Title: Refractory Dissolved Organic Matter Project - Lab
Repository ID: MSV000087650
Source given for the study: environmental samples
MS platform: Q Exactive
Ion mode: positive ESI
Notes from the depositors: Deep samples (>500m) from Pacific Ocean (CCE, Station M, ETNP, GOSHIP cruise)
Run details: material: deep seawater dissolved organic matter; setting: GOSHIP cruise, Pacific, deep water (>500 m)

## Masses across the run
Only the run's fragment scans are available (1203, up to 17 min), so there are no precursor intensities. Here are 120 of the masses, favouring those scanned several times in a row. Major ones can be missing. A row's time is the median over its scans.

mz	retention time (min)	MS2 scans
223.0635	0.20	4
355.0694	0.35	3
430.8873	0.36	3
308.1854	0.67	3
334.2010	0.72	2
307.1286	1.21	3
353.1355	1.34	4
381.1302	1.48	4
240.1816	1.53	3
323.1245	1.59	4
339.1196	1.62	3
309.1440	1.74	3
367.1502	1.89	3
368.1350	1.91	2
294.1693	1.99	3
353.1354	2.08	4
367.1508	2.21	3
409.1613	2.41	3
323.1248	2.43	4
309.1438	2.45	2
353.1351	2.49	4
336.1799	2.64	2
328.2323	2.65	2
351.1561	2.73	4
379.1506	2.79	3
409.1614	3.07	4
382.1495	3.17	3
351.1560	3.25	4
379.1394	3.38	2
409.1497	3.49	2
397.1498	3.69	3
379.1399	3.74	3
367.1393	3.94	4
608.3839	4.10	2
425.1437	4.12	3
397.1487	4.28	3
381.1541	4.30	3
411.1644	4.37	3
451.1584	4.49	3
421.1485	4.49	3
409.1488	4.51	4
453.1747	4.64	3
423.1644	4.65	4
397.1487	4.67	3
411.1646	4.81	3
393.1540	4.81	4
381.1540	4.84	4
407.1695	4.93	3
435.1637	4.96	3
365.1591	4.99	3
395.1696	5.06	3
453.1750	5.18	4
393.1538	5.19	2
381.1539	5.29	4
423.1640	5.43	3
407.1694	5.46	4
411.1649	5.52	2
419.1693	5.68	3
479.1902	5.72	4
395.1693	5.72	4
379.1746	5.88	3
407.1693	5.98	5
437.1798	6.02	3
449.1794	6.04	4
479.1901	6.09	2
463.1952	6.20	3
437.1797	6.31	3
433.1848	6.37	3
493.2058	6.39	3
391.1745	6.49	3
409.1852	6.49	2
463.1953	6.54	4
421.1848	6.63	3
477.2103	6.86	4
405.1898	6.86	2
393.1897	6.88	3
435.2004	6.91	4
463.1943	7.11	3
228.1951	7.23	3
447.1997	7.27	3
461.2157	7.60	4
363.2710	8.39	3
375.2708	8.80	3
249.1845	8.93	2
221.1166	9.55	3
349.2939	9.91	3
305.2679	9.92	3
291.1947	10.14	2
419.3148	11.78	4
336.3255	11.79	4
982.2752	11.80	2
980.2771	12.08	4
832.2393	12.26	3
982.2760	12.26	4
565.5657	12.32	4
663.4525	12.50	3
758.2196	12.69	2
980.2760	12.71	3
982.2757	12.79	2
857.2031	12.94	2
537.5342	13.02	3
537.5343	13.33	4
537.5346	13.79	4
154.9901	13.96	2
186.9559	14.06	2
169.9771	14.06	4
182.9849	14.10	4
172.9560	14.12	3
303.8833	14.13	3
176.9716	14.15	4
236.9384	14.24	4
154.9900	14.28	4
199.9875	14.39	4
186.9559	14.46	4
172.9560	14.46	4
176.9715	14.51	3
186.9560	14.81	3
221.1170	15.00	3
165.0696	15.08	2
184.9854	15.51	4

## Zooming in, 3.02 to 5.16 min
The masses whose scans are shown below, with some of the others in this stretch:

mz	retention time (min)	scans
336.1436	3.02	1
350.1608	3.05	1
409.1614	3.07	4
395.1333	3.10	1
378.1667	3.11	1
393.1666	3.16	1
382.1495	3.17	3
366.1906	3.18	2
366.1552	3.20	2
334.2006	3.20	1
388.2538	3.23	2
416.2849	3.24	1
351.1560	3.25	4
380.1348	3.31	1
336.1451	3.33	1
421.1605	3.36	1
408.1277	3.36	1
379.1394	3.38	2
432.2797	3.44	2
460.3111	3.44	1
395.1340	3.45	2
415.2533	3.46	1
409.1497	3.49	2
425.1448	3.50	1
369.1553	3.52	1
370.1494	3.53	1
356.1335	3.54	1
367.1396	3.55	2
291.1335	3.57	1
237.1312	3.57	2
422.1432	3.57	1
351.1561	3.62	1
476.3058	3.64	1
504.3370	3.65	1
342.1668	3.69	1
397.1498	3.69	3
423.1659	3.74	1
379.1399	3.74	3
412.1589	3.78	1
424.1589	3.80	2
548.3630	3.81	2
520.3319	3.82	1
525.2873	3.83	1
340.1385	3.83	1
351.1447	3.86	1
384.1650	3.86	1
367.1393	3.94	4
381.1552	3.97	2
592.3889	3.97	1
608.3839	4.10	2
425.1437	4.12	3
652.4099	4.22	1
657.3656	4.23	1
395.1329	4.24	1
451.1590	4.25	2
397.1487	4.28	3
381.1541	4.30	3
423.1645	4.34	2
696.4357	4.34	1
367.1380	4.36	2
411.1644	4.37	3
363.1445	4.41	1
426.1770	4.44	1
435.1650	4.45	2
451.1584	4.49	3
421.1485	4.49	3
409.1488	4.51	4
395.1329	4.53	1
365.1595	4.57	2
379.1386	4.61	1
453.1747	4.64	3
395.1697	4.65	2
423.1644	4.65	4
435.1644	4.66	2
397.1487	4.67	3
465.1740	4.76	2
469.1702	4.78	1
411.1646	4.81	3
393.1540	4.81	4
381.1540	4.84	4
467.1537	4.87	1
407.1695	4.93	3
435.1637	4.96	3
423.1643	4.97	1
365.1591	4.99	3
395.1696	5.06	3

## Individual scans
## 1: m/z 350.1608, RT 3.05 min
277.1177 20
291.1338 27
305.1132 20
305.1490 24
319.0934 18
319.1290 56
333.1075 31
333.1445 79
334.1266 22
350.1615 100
No confident formula. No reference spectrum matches.

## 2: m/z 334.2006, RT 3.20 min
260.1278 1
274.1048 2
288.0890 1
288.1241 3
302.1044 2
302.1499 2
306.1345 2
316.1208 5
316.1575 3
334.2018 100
Ion formula probably C19H28NO4+. The call may need more than this one scan.

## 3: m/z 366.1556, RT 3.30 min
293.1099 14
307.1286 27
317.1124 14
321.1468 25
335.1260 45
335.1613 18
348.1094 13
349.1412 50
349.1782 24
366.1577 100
Ion formula probably C19H20N5O3+. This scan alone may not settle the call.

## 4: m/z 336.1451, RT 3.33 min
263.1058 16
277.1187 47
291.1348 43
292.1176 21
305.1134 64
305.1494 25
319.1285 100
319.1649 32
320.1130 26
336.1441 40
Reads as metal adduct ion.

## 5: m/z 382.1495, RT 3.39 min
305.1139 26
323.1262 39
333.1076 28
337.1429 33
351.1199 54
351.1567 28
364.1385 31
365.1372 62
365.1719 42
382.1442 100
Reads as metal adduct ion. This scan alone may not settle the call.

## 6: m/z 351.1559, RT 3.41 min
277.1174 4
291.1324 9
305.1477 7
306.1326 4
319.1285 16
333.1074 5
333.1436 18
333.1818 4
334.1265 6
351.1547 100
Reads as metal adduct ion.

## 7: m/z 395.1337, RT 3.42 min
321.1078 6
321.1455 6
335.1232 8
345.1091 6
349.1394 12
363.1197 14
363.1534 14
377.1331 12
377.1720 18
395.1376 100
Ion formula probably C19H23O9+. This scan alone may not settle the call.

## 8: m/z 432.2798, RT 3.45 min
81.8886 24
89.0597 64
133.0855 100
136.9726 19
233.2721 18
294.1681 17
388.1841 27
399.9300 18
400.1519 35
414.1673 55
Ion formula probably C18H42NO10+.

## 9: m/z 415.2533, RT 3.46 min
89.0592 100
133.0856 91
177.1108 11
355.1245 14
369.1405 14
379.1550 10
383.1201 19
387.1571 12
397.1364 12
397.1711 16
Tentatively Nonaethylene glycol, OCCOCCOCCOCCOCCOCCOCCOCCOCCO (C18H38O10, [M+H]+).
Chance of each structure for C18H38O10 [M+H]+: Nonaethylene glycol, OCCOCCOCCOCCOCCOCCOCCOCCOCCO, p=0.58; not listed, p=0.42
Peak formulas, by exact mass: 89.0592 = C4H9O2+; 133.0856 = C6H13O3+; 177.1108 = C8H17O4+

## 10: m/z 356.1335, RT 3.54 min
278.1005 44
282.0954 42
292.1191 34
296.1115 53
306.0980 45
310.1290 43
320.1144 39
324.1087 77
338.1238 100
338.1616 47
Neutral losses: C2H4O2 to 296.1115. No confident formula. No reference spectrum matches.

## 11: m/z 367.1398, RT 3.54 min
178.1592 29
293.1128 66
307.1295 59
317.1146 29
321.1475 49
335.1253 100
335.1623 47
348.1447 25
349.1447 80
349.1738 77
Reads as metal adduct ion.

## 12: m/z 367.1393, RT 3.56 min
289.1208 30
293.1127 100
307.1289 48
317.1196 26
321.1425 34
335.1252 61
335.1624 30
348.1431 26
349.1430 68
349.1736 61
Reads as metal adduct ion.

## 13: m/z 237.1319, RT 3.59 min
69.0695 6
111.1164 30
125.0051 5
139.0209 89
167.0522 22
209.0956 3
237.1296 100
By mass alone: 111.1164 C8H15+, 69.0695 C5H9+. No confident formula. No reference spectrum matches.

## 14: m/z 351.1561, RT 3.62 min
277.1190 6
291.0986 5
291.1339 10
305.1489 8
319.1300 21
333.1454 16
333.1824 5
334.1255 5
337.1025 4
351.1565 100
Reads as metal adduct ion.

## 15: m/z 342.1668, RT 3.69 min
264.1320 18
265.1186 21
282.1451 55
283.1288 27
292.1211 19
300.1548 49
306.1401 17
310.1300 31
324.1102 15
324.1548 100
Neutral losses: H2O to 324.1548, C2H2O to 300.1548, C2H4O2 to 282.1451. Tentative formulas, best first: C13H29NO7P+ 0.51. Top candidate: [M+H]+ of C13H28NO7P. If C13H29NO7P+: fragments: 324.1548 C13H27NO6P+, 300.1548 C11H27NO6P+, 283.1288 C11H24O6P+, 282.1451 C11H25NO5P+, 265.1186 C11H22O5P+. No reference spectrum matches.

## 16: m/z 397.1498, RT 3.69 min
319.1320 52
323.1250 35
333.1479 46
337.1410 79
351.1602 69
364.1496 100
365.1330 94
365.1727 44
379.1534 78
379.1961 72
Reads as metal adduct ion. This scan alone may not settle the call.

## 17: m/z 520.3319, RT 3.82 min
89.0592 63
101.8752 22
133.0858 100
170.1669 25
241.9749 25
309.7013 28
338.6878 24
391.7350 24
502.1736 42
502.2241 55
Likely undecaethylene glycol, OCCOCCOCCOCCOCCOCCOCCOCCOCCOCCOCCO (C22H46O12, [M+NH4]+).

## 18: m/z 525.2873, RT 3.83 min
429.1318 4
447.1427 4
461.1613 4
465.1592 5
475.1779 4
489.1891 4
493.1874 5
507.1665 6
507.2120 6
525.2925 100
Elutes with scan 17, and together they fit one molecule, C22H46O12, as [M+NH4]+ there and [M+Na]+ here. Without that clue: No confident formula. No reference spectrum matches.

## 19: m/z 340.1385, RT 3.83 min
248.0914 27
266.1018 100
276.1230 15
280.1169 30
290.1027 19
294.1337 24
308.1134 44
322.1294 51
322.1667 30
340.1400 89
Neutral losses: C2H4O2 to 280.1169, CH2O2 + H2O to 276.1230. No confident formula. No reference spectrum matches.

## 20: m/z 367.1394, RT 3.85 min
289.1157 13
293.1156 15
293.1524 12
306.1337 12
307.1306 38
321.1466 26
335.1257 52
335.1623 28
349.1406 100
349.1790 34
Reads as metal adduct ion.

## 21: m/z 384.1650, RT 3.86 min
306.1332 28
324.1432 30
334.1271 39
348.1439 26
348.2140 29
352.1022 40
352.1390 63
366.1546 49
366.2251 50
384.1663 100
Ion formula probably C18H26NO8+.
Peak formulas, by exact mass: 306.1332 = C16H20NO5+; 324.1432 = C16H22NO6+; 334.1271 = C17H20NO6+; 348.1439 = C18H22NO6+; 352.1390 = C17H22NO7+; 366.1546 = C18H24NO7+; 384.1663 = C18H26NO8+ (precursor)

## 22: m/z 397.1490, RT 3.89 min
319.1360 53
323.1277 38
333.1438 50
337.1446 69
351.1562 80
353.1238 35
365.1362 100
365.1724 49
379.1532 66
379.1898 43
Reads as metal adduct ion.

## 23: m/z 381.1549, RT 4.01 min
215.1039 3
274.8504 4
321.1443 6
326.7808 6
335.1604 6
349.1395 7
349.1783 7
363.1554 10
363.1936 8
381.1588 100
Ion formula probably C19H25O8+. This scan alone may not settle the call.

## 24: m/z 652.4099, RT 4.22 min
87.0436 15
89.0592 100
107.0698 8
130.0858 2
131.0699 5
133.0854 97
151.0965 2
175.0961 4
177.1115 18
C28H58O15, [M+NH4]+: HO-PEG14-OH or an isomer (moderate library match). OCCOCCOCCOCCOCCOCCOCCOCCOCCOCCOCCOCCOCCOCCO.
Peak formulas, by exact mass: 87.0436 = C4H7O2+; 89.0592 = C4H9O2+; 131.0699 = C6H11O3+; 133.0854 = C6H13O3+; 175.0961 = C8H15O4+; 177.1115 = C8H17O4+

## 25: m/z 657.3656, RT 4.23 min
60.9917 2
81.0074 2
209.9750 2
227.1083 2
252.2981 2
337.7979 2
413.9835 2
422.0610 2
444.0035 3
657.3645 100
Comes out with scan 24, and together they fit one molecule, C28H58O15, as [M+NH4]+ there and [M+Na]+ here. That would make the ion C28H58NaO15+.

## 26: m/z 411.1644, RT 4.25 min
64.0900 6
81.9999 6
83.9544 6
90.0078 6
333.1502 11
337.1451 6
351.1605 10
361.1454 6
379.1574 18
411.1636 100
Ion formula probably C22H24FN4OS+.
Chance of each structure for C22H23FN4OS [M+H]+: CC1(CO)Cc2nnc(C3(c4ccc(-c5cccnc5)c(F)c4)CC3)n2CCS1, p=0.22; CC1(CO)Cc2nnc(C3(c4ccc(-c5ccc(F)cn5)cc4)CC3)n2CCS1, p=0.03; not listed, p=0.75
Peak formulas, by exact mass: 90.0078 = C4N3+; 333.1502 = C20H18FN4+; 337.1451 = C19H18FN4O+; 351.1605 = C20H20FN4O+; 379.1574 = C21H23N4OS+; 411.1636 = C22H24FN4OS+ (precursor)

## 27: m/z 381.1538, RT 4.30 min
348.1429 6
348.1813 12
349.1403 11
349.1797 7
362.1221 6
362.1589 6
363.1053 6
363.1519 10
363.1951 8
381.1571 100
Ion formula probably C19H25O8+. This scan alone may not settle the call.

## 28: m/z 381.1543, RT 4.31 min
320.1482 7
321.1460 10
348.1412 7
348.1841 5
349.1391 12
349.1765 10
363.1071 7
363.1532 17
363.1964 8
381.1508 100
Ion formula probably C19H25O8+. This scan alone may not settle the call.

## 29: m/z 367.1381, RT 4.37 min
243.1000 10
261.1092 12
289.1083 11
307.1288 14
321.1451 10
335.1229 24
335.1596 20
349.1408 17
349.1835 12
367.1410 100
No confident formula. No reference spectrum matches.

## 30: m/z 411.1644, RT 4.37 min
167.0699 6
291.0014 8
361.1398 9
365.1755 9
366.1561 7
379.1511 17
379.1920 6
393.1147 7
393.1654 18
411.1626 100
Ion formula probably C20H27O9+. Another ion of the same compound would help confirm this.

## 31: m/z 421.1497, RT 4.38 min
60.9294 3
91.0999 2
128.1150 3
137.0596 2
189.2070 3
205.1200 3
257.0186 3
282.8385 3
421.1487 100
Ion formula probably C21H25O9+. This scan alone may not settle the call.

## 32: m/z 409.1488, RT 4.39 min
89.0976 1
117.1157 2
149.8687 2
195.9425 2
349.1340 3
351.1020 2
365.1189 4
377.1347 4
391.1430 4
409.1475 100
Composition C20H25O9+; not identified further. This scan alone may not settle the call.

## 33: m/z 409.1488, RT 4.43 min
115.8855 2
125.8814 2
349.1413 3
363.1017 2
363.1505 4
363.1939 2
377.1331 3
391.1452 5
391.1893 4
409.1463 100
Composition C20H25O9+; not identified further. This scan alone may not settle the call.

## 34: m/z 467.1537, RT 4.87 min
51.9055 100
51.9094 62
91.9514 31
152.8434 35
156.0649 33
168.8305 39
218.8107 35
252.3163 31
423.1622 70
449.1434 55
Ion formula probably C22H27O11+. This scan alone may not settle the call.

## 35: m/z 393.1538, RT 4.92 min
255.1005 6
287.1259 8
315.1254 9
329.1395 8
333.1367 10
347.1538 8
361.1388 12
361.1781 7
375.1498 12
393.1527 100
Composition C20H25O8+; not identified further. This scan alone may not settle the call.

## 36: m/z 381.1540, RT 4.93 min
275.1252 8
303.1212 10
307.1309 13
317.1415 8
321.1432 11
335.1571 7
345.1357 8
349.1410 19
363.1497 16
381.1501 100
No confident formula. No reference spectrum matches.

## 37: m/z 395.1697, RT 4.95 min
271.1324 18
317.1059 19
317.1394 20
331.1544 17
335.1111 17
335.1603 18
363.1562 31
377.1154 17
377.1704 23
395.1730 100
Likely formula C20H26O8 ([M+H]+, ion C20H27O8+).

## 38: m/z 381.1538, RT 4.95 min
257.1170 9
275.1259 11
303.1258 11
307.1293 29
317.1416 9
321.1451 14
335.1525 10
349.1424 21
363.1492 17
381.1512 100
Composition C19H25O8+; not identified further. This scan alone may not settle the call.

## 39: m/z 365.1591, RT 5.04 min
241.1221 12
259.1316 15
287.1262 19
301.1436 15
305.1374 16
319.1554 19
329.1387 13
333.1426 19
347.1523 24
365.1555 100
Neutral losses: C2H4O2 to 305.1374, CH2O2 + H2O to 301.1436. No confident formula. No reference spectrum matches.

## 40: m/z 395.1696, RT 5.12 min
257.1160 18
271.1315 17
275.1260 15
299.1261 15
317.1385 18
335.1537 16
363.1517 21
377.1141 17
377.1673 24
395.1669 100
Ion formula probably C20H27O8+.
Peak formulas, by exact mass: 257.1160 = C16H17O3+; 271.1315 = C17H19O3+; 275.1260 = C16H19O4+; 299.1261 = C18H19O4+; 395.1669 = C20H27O8+ (precursor)

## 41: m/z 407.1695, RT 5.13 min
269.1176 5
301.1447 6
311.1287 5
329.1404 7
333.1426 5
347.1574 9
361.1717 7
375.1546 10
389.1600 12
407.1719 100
Tentative formulas, best first: C20H25F2N4OS+ 0.87. Top candidate: [M+H]+ of C20H24F2N4OS. If C20H25F2N4OS+: peaks explained: 389.1600 C20H23F2N4S+, 347.1574 C19H24FN2OS+, 333.1426 C18H22FN2OS+, 329.1404 C17H21N4OS+, 311.1287 C17H16FN4O+, 301.1447 C16H18FN4O+, 269.1176 C15H14FN4+. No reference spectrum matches.

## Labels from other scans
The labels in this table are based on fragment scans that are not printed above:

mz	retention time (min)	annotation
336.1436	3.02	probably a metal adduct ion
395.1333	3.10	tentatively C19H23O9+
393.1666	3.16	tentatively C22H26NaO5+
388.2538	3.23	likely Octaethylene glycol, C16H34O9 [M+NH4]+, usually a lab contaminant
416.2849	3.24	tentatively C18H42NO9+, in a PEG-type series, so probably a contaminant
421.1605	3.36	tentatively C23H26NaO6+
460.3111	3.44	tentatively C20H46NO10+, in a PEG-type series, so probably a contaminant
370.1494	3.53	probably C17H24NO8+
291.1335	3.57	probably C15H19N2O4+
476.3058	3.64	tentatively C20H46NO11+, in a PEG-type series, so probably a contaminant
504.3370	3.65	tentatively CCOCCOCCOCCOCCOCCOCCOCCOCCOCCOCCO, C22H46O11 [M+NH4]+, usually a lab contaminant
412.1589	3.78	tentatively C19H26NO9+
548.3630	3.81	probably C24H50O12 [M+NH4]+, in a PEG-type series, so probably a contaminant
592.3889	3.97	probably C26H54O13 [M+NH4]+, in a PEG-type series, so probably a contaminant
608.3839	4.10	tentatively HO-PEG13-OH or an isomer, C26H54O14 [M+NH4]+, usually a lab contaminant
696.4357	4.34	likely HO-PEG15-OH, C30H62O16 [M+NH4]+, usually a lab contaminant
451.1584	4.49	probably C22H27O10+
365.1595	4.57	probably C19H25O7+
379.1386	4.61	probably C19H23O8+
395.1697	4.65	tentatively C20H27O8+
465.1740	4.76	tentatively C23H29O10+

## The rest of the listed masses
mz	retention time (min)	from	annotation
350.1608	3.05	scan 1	unknown
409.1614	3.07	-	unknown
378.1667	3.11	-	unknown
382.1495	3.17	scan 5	probably a metal adduct ion
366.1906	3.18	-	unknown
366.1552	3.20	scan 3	tentatively C19H20N5O3+
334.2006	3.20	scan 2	tentatively C19H28NO4+
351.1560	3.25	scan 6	probably a metal adduct ion
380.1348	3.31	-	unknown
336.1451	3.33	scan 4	probably a metal adduct ion
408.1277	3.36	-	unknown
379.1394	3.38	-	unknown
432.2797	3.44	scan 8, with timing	probably [M+NH4]+ of the molecule that gives 415.2533 (tentatively Nonaethylene glycol), usually a lab contaminant
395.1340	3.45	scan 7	tentatively C19H23O9+
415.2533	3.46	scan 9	tentatively Nonaethylene glycol, C18H38O10 [M+H]+, usually a lab contaminant
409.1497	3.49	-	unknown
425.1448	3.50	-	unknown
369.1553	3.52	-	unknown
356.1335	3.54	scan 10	unknown
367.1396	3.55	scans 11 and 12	probably a metal adduct ion
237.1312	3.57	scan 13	unknown
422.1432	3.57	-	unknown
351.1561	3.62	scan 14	probably a metal adduct ion
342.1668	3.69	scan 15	unknown
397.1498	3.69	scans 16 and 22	probably a metal adduct ion
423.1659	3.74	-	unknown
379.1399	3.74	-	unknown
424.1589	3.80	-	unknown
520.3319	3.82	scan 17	likely undecaethylene glycol, C22H46O12 [M+NH4]+, usually a lab contaminant
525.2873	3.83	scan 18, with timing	probably [M+Na]+ of the molecule that gives 520.3319 (likely undecaethylene glycol), usually a lab contaminant
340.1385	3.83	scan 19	unknown
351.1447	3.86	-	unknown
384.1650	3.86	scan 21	tentatively C18H26NO8+
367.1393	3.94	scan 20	probably a metal adduct ion
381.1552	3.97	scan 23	tentatively C19H25O8+
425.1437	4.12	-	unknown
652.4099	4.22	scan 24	tentatively HO-PEG14-OH or an isomer, C28H58O15 [M+NH4]+, usually a lab contaminant
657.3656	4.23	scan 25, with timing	probably [M+Na]+ of the molecule that gives 652.4099 (tentatively HO-PEG14-OH or an isomer), usually a lab contaminant
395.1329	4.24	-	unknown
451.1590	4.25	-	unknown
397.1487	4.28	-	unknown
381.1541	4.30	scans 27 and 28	tentatively C19H25O8+
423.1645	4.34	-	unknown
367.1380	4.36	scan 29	unknown
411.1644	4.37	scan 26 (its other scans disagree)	tentatively C22H24FN4OS+
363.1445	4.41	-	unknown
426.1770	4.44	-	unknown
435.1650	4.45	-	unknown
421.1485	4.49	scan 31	tentatively C21H25O9+
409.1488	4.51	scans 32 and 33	probably C20H25O9+
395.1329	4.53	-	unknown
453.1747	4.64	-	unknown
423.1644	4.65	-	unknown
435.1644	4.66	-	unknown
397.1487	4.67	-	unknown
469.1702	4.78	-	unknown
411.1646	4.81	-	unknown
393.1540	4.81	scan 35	probably C20H25O8+
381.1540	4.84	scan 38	probably C19H25O8+
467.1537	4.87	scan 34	tentatively C22H27O11+
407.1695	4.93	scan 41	unknown
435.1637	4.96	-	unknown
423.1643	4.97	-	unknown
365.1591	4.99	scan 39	unknown
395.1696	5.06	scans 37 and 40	probably C20H26O8 [M+H]+

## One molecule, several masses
- At 3.46 min, 2 masses probably come from one molecule, tentatively Nonaethylene glycol (C18H38O10), usually a lab contaminant: 415.2533 [M+H]+ and 432.2797 [M+NH4]+.
- At 3.82 min, 2 masses probably come from one molecule, likely undecaethylene glycol (C22H46O12), usually a lab contaminant: 520.3319 [M+NH4]+ and 525.2873 [M+Na]+.
- At 4.22 min, 2 masses probably come from one molecule, tentatively HO-PEG14-OH or an isomer (C28H58O15), usually a lab contaminant: 652.4099 [M+NH4]+ and 657.3656 [M+Na]+.